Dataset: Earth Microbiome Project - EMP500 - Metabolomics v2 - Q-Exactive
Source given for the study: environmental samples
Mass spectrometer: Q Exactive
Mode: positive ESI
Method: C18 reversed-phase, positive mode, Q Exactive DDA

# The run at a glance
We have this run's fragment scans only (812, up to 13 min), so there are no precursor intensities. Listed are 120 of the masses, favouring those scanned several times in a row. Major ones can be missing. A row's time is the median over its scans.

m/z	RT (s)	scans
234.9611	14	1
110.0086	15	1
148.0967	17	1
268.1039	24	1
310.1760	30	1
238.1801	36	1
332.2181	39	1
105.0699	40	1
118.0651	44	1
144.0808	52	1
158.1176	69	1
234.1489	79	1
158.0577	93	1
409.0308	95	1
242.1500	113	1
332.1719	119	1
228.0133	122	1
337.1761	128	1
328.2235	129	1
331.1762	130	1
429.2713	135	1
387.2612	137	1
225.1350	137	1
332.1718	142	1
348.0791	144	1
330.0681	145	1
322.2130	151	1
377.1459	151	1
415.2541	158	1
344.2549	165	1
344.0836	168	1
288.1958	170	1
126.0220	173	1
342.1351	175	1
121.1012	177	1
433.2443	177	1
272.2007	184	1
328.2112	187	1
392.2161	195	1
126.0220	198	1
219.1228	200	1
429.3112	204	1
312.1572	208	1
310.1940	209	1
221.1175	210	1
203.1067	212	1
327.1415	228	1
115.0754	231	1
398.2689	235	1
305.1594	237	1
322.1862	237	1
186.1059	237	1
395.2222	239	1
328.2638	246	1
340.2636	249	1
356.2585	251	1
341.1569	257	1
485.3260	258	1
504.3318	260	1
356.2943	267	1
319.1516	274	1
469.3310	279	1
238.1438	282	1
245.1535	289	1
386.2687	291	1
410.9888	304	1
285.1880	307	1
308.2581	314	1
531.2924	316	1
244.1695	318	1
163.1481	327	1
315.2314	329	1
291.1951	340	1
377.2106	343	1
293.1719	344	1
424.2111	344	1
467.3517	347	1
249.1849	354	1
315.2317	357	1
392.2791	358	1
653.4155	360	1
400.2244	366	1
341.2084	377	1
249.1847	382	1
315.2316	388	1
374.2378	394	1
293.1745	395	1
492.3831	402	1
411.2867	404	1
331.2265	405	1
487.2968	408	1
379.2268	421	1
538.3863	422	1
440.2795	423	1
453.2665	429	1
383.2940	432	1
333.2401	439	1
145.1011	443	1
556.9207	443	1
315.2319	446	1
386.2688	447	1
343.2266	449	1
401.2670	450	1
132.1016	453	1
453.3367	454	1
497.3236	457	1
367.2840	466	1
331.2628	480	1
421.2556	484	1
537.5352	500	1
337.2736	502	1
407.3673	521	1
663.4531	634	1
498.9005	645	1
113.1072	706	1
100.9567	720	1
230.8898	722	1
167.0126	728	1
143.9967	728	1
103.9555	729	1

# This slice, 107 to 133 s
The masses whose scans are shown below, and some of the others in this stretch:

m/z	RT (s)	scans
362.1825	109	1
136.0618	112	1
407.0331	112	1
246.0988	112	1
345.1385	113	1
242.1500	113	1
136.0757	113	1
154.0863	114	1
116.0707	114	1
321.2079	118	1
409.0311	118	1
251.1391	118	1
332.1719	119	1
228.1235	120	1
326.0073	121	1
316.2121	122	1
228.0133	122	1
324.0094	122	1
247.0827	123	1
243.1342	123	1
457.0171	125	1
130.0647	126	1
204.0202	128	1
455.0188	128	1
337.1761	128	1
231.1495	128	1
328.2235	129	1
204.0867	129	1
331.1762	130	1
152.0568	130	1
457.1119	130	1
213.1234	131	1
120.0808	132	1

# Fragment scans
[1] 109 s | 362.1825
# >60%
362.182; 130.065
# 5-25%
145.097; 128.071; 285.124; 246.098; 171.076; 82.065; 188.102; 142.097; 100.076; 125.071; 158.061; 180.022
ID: Assigned ions: 145.097 C6H13N2O2+, 130.065 C9H8N+, 128.071 C6H10NO2+. Ion C17H24N5O4+, likely [M+H]+ of C17H23N5O4; structure open. Estimated probability 0.91. Class: Carboxylic acids and derivatives.

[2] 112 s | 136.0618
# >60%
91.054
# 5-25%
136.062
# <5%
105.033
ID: Tentative composition C5H6N5+. Much of the strong signal is not assigned to this ion.

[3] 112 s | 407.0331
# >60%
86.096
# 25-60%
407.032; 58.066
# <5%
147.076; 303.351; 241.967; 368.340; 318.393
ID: Fragments: 86.096 C5H12N+, 58.066 C3H8N+. Ion C15H25Br2N2O+, likely [M+H]+ of C15H24Br2N2O; structure open. Estimated probability 0.74.
Candidates for C15H24Br2N2O [M+H]+, with the chance of each:
Aplysamine-1, CN(C)CCCOc1c(Br)cc(CCN(C)C)cc1Br 0.42
CNCCCc1cc(Br)c(OCCCN(C)C)c(Br)c1 (in silico) 0.04
CCC(N)Cc1cc(Br)c(OCCCN(C)C)c(Br)c1 0.04
other 0.50

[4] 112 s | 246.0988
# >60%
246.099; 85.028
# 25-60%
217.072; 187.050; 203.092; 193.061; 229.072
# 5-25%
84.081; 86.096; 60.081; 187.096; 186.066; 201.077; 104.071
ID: Neutral losses: NH3 to 229.072, HNCO to 203.092. Tentative composition C11H12N5O2+. This spectrum alone may not be enough to confirm it. Estimated probability 0.72.
Candidates for C11H11N5O2 [M+H]+, with the chance of each:
N=C1NC(=O)C(=C2CCNC(=O)c3[nH]ccc32)N1 0.26
NC1=NC(=C2CNC(=O)c3[nH]ccc3C2)C(=O)N1 0.03
other 0.71

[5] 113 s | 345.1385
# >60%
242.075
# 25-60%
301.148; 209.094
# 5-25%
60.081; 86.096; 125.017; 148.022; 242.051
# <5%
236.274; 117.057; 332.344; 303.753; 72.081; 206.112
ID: Neutral losses: CO2 to 301.148. Fragments: 301.148 C16H21N4S+, 242.075 C13H12N3S+, 148.022 C8H6NS+, 125.017 C5H5N2S+, 86.096 C5H12N+, 60.081 C3H10N+. Tentative composition C17H21N4O2S+. Estimated probability 0.69.
Candidates for C17H21N4O2S [M]+, with the chance of each:
C[N+](C)(C)C(Cc1cnc(Sc2c[nH]c3ccccc23)[nH]1)C(=O)O (in silico) 0.15
other 0.85

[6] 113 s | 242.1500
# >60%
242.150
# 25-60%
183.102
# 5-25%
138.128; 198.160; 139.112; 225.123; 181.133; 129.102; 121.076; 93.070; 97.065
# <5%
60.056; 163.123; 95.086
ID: Fragments: 198.160 C10H20N3O+, 183.102 C10H15O3+, 139.112 C9H15O+, 138.128 C9H16N+. Ion C11H20N3O3+, likely [M+H]+ of C11H19N3O3; structure open. Estimated probability 0.74.

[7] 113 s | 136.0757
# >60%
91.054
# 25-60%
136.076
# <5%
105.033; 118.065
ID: Ion formula C8H10NO+; adduct and structure open. Estimated probability 1.00.

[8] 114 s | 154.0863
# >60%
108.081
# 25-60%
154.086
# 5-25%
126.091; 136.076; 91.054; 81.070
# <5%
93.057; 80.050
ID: Fragments: 126.091 C7H12NO+, 108.081 C7H10N+. Ion formula C8H12NO2+; adduct and structure open. Estimated probability 1.00.

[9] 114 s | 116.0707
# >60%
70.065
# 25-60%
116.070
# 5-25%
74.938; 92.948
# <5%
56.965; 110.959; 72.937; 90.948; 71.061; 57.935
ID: [M+H]+ of C5H9NO2: Proline, O=C(O)C1CCCN1. Estimated probability 0.96.
Candidates for C5H9NO2 [M+H]+, with the chance of each:
Proline, O=C(O)C1CCCN1 0.96
other 0.04

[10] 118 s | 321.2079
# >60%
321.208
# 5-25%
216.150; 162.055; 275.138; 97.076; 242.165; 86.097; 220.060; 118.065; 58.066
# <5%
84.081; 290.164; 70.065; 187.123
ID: By mass alone: 118.065 C8H8N+, 97.076 C5H9N2+, 86.097 C5H12N+, 84.081 C5H10N+, 58.066 C3H8N+. Possible markers: 86.097 (leucine or isoleucine immonium), 84.081 (lysine or pipecolate immonium). No confident formula. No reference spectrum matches.

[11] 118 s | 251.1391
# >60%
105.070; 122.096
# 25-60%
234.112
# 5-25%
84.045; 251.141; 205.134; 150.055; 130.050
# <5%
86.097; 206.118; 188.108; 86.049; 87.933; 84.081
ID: Assigned product ions: 122.096 C8H12N+, 105.070 C8H9+. Ion C13H19N2O3+, likely [M+H]+ of C13H18N2O3; structure open. Estimated probability 0.99.
Candidates for C13H18N2O3 [M+H]+, with the chance of each:
2-amino-5-oxo-5-(2-phenylethylamino)pentanoic acid, NC(CCC(=O)NCCc1ccccc1)C(=O)O (in silico) 0.23
other 0.77

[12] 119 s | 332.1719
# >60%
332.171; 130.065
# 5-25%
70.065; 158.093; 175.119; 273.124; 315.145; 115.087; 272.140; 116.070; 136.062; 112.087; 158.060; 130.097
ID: Fragments: 315.145 C16H19N4O3+, 273.124 C15H17N2O3+, 175.119 C6H15N4O2+, 158.093 C6H12N3O2+, 130.065 C9H8N+, 70.065 C4H8N+. Ion C16H22N5O3+, likely [M+H]+ of C16H21N5O3; structure open. Estimated probability 0.97. Class: Carboxylic acids and derivatives.
Candidates for C16H21N5O3 [M+H]+, with the chance of each:
N=C(N)NCCCC(NC(=O)Cc1c[nH]c2ccccc12)C(=O)O (in silico) 0.22
other 0.78

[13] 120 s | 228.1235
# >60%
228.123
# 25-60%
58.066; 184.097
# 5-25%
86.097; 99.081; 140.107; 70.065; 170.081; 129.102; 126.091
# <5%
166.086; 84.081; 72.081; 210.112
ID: Assigned product ions: 184.097 C9H14NO3+, 58.066 C3H8N+. Ion formula C11H18NO4+; adduct and structure open. Estimated probability 0.94.

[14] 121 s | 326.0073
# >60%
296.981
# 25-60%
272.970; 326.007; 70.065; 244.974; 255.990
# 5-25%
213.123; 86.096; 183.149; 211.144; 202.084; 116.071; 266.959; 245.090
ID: Candidate ion formulas, none certain: C11H8N3O7S+, score 0.58. Top candidate: [M+H]+ of C11H7N3O7S. Under C11H8N3O7S+: assigned product ions: 255.990 C9H6NO6S+, 244.974 C8H5O7S+. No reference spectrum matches.

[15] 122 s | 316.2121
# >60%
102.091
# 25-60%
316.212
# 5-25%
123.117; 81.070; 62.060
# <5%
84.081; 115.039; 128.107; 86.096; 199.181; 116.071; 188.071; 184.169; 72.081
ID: Fragment formulas: 123.117 C9H15+, 102.091 C5H12NO+, 81.070 C6H9+. Ion C16H30NO5+, likely [M+H]+ of C16H29NO5; structure open. Estimated probability 0.97.
Candidates for C16H29NO5 [M+H]+, with the chance of each:
COC(=O)CCC(=O)OCCN1C(C)(C)CC(O)CC1(C)C 0.10
CC1(C)CC(OC(=O)CCCC(=O)O)CC(C)(C)N1CCO (in silico) 0.04
COC(=O)CCC(=O)OC1CC(C)(C)N(CCO)C(C)(C)C1 (in silico) 0.04
other 0.82

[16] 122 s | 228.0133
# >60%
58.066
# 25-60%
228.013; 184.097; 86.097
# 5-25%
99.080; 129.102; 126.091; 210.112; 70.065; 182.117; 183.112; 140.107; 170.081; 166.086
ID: No confident formula. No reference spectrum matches.

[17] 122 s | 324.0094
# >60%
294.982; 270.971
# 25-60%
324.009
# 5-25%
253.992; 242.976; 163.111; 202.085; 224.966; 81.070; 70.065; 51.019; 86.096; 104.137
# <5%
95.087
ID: Fragments: 294.982 C10H8BrN4O2+, 253.992 C9H9BrN3O+, 242.976 C8H8BrN2O2+. Ion C11H11BrN5O2+, likely [M+H]+ of C11H10BrN5O2; structure open. Estimated probability 0.95.
Candidates for C11H10BrN5O2 [M+H]+, with the chance of each:
10Z-Hymenialdisine, NC1=NC(=O)C(=C2CCNC(=O)c3[nH]c(Br)cc32)N1 0.38
Nc1nc(O)c(C2=CCNC(=O)c3[nH]cc(Br)c32)[nH]1 0.12
other 0.50

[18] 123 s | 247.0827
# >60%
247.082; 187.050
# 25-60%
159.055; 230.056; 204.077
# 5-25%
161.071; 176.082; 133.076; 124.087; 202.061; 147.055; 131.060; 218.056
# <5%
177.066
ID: Assigned ions: 230.056 C11H8N3O3+, 187.050 C10H7N2O2+, 159.055 C9H7N2O+. Ion C11H11N4O3+, likely [M+H]+ of C11H10N4O3; structure open. Estimated probability 0.97.
Candidates for C11H10N4O3 [M+H]+, with the chance of each:
Cc1ccccc1NN=C1C(=O)NC(=O)N=C1O 0.10
OC1=NC(=C2CCN=C(O)c3[nH]ccc32)C(O)=N1 0.08
other 0.82

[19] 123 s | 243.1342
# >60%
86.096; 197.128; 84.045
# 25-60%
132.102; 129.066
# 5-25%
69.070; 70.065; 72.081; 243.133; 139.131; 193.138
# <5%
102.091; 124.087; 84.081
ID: Peaks explained: 197.128 C10H17N2O2+, 86.096 C5H12N+. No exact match. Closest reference: Pyroglutamylvaline, CC(C)C(NC(=O)C1CCC(=O)N1)C(=O)O ([M+H]+ 229.1183), shifted by +14.0157 (+CH2). So [M+H]+ of C11H18N2O4. Likely change: one more CH2 (methylated form or homolog). The scaffold is a hypothesis.

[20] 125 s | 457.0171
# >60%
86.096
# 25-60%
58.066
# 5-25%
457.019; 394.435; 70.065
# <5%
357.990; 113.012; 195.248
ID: By mass alone: 86.096 C5H12N+, 70.065 C4H8N+, 58.066 C3H8N+. Possible markers: 86.096 (leucine or isoleucine immonium). No confident formula. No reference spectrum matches.

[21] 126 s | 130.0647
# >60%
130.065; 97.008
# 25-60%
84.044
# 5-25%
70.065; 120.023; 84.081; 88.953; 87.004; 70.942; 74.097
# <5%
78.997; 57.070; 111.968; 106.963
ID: Tentative composition C9H8N+.

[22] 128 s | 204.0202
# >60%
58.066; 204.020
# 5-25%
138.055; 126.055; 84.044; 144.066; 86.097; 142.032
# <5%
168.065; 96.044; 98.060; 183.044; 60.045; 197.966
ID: By mass alone: 126.055 C6H8NO2+. No confident formula. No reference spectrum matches.

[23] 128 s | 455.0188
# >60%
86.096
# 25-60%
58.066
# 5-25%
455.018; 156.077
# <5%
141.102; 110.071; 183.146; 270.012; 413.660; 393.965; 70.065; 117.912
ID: By mass alone: 156.077 C6H10N3O2+, 86.096 C5H12N+, 58.066 C3H8N+. Possible markers: 86.096 (leucine or isoleucine immonium). No confident formula. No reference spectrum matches.

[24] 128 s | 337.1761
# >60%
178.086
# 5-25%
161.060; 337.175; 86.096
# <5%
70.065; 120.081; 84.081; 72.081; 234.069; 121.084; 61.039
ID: Assigned ions: 178.086 C10H12NO2+, 161.060 C10H9O2+, 86.096 C5H12N+, 70.065 C4H8N+. Ion C17H25N2O5+, likely [M+H]+ of C17H24N2O5; structure open. Estimated probability 0.95.

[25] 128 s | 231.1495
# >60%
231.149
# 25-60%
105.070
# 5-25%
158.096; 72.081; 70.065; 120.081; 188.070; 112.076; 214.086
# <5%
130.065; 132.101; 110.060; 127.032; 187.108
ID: Peaks explained: 158.096 C11H12N+, 105.070 C8H9+, 72.081 C4H10N+, 70.065 C4H8N+. Tentative composition C14H19N2O+. Estimated probability 0.85.
Candidates for C14H18N2O [M+H]+, with the chance of each:
4-hydroxy-1-(2-phenylethyl)piperidine-4-carbonitrile, N#CC1(O)CCN(CCc2ccccc2)CC1 0.13
other 0.87

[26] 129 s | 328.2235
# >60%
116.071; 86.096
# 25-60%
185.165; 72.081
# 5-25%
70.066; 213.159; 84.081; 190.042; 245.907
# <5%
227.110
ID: Assigned ions: 116.071 C5H10NO2+, 86.096 C5H12N+. Ion C16H30N3O4+, likely [M+H]+ of C16H29N3O4; structure open. Estimated probability 0.99. Class: Carboxylic acids and derivatives.
Candidates for C16H29N3O4 [M+H]+, with the chance of each:
Ile-Val-Pro, CCC(C)C(N)C(=O)NC(C(=O)N1CCCC1C(=O)O)C(C)C 0.10
Val-Ile-Pro, CCC(C)C(NC(=O)C(N)C(C)C)C(=O)N1CCCC1C(=O)O 0.08
Leu-Val-Pro, CC(C)CC(N)C(=O)NC(C(=O)N1CCCC1C(=O)O)C(C)C 0.06
Val-Leu-Pro, CC(C)CC(NC(=O)C(N)C(C)C)C(=O)N1CCCC1C(=O)O 0.04
other 0.72

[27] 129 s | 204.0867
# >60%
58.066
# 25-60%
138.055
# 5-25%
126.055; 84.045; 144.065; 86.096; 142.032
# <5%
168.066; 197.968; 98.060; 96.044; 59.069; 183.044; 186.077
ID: Peaks explained: 144.065 C6H10NO3+, 138.055 C7H8NO2+, 126.055 C6H8NO2+, 86.096 C5H12N+, 84.045 C4H6NO+, 58.066 C3H8N+. Ion formula C8H14NO5+; adduct and structure open. Estimated probability 0.99.
Candidates, with the chance of each:
2-Acetamidoglucal, CC(=O)NC1=COC(CO)C(O)C1O as [M+H]+ 0.13
CC(=O)NC1C2OCC(O2)C(O)C1O as [M+H]+ 0.11
N-acetylglucosamine, CC(=O)NC1C(O)OC(CO)C(O)C1O as [M+H-H2O]+ 0.11
CC1=NC2C(O1)OC(CO)C(O)C2O as [M+H]+ 0.06
other 0.59

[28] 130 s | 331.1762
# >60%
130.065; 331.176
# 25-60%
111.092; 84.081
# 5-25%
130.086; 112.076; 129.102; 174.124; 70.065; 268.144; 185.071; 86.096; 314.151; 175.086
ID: Peaks explained: 130.065 C9H8N+, 111.092 C6H11N2+. Ion formula C17H23N4O3+; adduct and structure open. Estimated probability 0.98. Class: Carboxylic acids and derivatives.

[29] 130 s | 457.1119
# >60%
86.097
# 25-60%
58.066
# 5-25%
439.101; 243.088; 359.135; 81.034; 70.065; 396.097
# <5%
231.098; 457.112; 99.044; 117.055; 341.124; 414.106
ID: Neutral losses: H2O to 439.101, H3PO4 to 359.135. [M+H]+ of C17H21N4O9P; best candidate, uncertain: flavin mononucleotide, Cc1cc2nc3c(O)nc(=O)nc-3n(CC(O)C(O)C(O)COP(=O)(O)O)c2cc1C. Estimated probability 0.58.
Candidates for C17H21N4O9P [M+H]+, with the chance of each:
flavin mononucleotide, Cc1cc2nc3c(O)nc(=O)nc-3n(CC(O)C(O)C(O)COP(=O)(O)O)c2cc1C 0.58
Cc1cc2nc3c(=O)[nH]c(=O)nc-3n(CC(O)C(OP(=O)(O)O)C(O)CO)c2cc1C 0.08
Cc1cc2nc3c(=O)[nH]c(=O)nc-3n(CC(O)C(O)C(CO)OP(=O)(O)O)c2cc1C 0.06
Cc1ccc2c(nc3c(=O)[nH]c(=O)nc-3n2CC(O)C(O)C(O)COP(=O)(O)O)c1C 0.03
other 0.25

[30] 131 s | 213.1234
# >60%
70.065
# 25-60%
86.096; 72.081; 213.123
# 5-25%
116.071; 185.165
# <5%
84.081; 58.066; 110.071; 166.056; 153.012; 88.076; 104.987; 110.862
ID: Ion C10H17N2O3+, likely [M+H]+ of C10H16N2O3; structure open. Estimated probability 0.99.
Candidates for C10H16N2O3 [M+H]+, with the chance of each:
Pro-Pro, O=C(O)C1CCCN1C(=O)C1CCCN1 0.35
other 0.65

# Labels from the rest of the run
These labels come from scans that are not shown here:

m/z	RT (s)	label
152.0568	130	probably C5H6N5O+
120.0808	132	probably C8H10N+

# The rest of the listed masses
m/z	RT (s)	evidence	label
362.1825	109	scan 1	probably C17H23N5O4 [M+H]+
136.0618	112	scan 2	tentatively C5H6N5+ (the spectrum may be mixed)
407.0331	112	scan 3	probably C15H24Br2N2O [M+H]+
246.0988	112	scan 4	tentatively C11H12N5O2+
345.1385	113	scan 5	tentatively C17H21N4O2S+
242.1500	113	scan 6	probably C11H19N3O3 [M+H]+
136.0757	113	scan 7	C8H10NO+
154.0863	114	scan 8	C8H12NO2+
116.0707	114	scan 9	Proline, C5H9NO2 [M+H]+
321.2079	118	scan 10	no label
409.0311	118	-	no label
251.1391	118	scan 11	probably C13H18N2O3 [M+H]+
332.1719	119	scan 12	probably C16H21N5O3 [M+H]+
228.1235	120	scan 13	C11H18NO4+
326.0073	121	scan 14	no label
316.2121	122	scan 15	probably C16H29NO5 [M+H]+
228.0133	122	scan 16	no label
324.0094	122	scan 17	probably C11H10BrN5O2 [M+H]+
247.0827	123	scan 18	probably C11H10N4O3 [M+H]+
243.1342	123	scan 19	probably C11H18N2O4 [M+H]+
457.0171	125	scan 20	no label
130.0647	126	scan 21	tentatively C9H8N+
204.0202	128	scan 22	no label
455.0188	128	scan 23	no label
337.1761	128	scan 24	probably C17H24N2O5 [M+H]+
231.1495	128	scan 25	tentatively C14H19N2O+
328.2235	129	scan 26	probably C16H29N3O4 [M+H]+
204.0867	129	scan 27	C8H14NO5+
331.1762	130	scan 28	C17H23N4O3+
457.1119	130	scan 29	tentatively flavin mononucleotide, C17H21N4O9P [M+H]+
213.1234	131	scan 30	probably C10H16N2O3 [M+H]+